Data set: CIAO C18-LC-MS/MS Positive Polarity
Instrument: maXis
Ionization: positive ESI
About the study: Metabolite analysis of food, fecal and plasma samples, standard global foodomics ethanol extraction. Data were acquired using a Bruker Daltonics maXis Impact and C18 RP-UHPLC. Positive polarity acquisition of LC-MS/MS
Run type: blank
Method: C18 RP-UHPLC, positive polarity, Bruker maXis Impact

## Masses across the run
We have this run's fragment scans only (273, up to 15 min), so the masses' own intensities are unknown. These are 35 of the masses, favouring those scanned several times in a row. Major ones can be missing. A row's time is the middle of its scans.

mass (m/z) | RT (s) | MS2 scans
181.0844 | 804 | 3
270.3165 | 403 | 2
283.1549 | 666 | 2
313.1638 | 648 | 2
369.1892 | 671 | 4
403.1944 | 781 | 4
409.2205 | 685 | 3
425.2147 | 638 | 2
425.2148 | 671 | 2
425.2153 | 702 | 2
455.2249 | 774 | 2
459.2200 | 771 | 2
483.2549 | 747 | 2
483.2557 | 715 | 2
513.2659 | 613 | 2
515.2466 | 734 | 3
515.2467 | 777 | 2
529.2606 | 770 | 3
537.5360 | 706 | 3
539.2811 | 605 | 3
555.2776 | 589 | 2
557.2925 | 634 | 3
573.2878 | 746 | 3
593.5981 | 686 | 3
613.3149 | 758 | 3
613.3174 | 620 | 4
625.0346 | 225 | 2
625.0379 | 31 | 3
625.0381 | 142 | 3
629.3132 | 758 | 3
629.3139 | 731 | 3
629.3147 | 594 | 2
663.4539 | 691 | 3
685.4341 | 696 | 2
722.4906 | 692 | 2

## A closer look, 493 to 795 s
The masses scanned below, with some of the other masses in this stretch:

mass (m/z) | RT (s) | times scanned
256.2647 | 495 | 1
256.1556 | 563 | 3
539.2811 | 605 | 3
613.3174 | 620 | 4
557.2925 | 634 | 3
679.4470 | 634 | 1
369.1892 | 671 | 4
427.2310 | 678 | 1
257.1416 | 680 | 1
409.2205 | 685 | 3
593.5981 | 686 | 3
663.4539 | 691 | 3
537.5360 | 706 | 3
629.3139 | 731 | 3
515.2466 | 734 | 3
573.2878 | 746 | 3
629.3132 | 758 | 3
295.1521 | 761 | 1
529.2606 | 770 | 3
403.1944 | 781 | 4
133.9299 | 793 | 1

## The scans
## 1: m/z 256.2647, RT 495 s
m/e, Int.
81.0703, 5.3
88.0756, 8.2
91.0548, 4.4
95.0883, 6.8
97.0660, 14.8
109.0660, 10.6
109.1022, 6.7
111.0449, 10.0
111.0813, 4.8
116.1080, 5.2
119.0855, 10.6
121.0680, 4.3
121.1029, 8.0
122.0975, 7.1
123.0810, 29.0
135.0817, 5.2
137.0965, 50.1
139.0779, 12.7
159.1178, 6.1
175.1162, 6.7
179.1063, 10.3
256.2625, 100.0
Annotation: Composition C16H34NO+; not identified further.

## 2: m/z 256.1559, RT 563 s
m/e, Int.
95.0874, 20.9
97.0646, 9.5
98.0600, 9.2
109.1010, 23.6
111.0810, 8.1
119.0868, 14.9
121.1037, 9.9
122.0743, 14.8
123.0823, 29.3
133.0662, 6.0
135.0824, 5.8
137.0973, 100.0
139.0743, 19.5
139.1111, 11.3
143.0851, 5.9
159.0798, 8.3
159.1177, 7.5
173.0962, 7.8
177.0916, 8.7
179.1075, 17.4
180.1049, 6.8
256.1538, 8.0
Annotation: Composition C13H22NO4+; not identified further.

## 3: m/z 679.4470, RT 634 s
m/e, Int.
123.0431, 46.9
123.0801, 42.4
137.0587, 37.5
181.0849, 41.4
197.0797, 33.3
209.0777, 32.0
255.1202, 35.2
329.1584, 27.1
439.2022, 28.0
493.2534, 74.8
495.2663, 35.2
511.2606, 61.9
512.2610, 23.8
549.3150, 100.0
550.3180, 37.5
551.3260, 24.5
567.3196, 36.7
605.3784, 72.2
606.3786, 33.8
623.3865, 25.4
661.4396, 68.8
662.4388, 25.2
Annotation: Mass differences fit H2O to 661.4396, C4H8 to 623.3865.

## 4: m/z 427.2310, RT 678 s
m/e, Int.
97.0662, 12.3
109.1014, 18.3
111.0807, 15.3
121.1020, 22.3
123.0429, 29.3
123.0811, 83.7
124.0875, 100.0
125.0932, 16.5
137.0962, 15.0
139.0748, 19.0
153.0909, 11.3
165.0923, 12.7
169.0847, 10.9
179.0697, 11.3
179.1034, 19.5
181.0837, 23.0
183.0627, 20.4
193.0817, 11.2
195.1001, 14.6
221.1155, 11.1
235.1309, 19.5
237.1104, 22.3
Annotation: Ion formula probably C20H36NaO8+. This spectrum alone may not be enough to confirm it. Estimated probability 0.52.
Peak formulas, by exact mass:
  169.0847 C9H13O3+
  153.0909 C9H13O2+
  139.0748 C8H11O2+
  111.0807 C7H11O+
  109.1014 C8H13+

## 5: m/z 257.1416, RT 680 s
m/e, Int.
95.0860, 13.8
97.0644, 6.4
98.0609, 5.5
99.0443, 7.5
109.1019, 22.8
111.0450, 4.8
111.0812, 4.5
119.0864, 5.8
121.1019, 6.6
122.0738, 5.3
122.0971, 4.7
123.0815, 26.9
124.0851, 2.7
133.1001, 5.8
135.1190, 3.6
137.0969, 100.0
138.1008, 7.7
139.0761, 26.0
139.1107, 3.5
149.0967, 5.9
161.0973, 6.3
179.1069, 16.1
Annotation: By mass alone: 149.0967 C10H13O+, 119.0864 C9H11+, 109.1019 C8H13+, 98.0609 C5H8NO+, 95.0860 C7H11+.

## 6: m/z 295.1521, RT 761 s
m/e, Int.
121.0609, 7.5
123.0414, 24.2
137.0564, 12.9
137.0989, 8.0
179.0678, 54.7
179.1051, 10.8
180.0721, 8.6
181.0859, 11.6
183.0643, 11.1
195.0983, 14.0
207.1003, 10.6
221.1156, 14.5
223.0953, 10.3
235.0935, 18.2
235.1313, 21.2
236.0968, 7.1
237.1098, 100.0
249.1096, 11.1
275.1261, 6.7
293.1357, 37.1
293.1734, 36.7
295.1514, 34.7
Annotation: Ion formula probably C14H24NaO5+. Estimated probability 0.80.
Candidates for C14H24O5 [M+Na]+, with the chance of each:
  1,2-bis[(4S)-2,2-dimethyl-1,3-dioxolan-4-yl]but-3-en-2-ol, C=CC(O)(CC1COC(C)(C)O1)C1COC(C)(C)O1, p=16%
  not listed, p=84%
Peak formulas, by exact mass:
  249.1096 C12H18NaO4+ (loss of C2H6O)
  235.0935 C11H16NaO4+ (loss of C3H8O)

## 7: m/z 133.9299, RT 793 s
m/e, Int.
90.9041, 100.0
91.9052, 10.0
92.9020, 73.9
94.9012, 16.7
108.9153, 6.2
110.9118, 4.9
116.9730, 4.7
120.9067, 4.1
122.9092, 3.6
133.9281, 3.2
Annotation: Reads as inorganic or metal-containing ion. Estimated probability 0.80.

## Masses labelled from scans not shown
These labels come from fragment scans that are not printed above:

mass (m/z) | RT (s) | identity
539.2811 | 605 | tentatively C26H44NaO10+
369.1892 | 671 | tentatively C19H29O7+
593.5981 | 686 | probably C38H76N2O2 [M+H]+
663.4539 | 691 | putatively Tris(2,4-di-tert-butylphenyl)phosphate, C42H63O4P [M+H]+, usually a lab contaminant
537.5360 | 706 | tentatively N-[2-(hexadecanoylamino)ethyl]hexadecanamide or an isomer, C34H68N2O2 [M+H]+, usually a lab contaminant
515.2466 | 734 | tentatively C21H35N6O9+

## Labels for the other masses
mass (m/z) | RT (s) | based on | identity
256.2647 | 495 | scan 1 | probably C16H34NO+
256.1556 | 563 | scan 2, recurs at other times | probably C13H22NO4+ (perhaps background, or a peak's tail)
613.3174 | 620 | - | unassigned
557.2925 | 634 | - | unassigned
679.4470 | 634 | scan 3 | unassigned
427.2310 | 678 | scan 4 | tentatively C20H36NaO8+
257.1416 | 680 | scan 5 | unassigned
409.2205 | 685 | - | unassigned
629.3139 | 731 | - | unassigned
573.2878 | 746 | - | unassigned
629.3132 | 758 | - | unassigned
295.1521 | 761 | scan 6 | tentatively C14H24NaO5+
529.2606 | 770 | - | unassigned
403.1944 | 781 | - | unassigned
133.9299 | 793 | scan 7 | probably an inorganic or metal-containing ion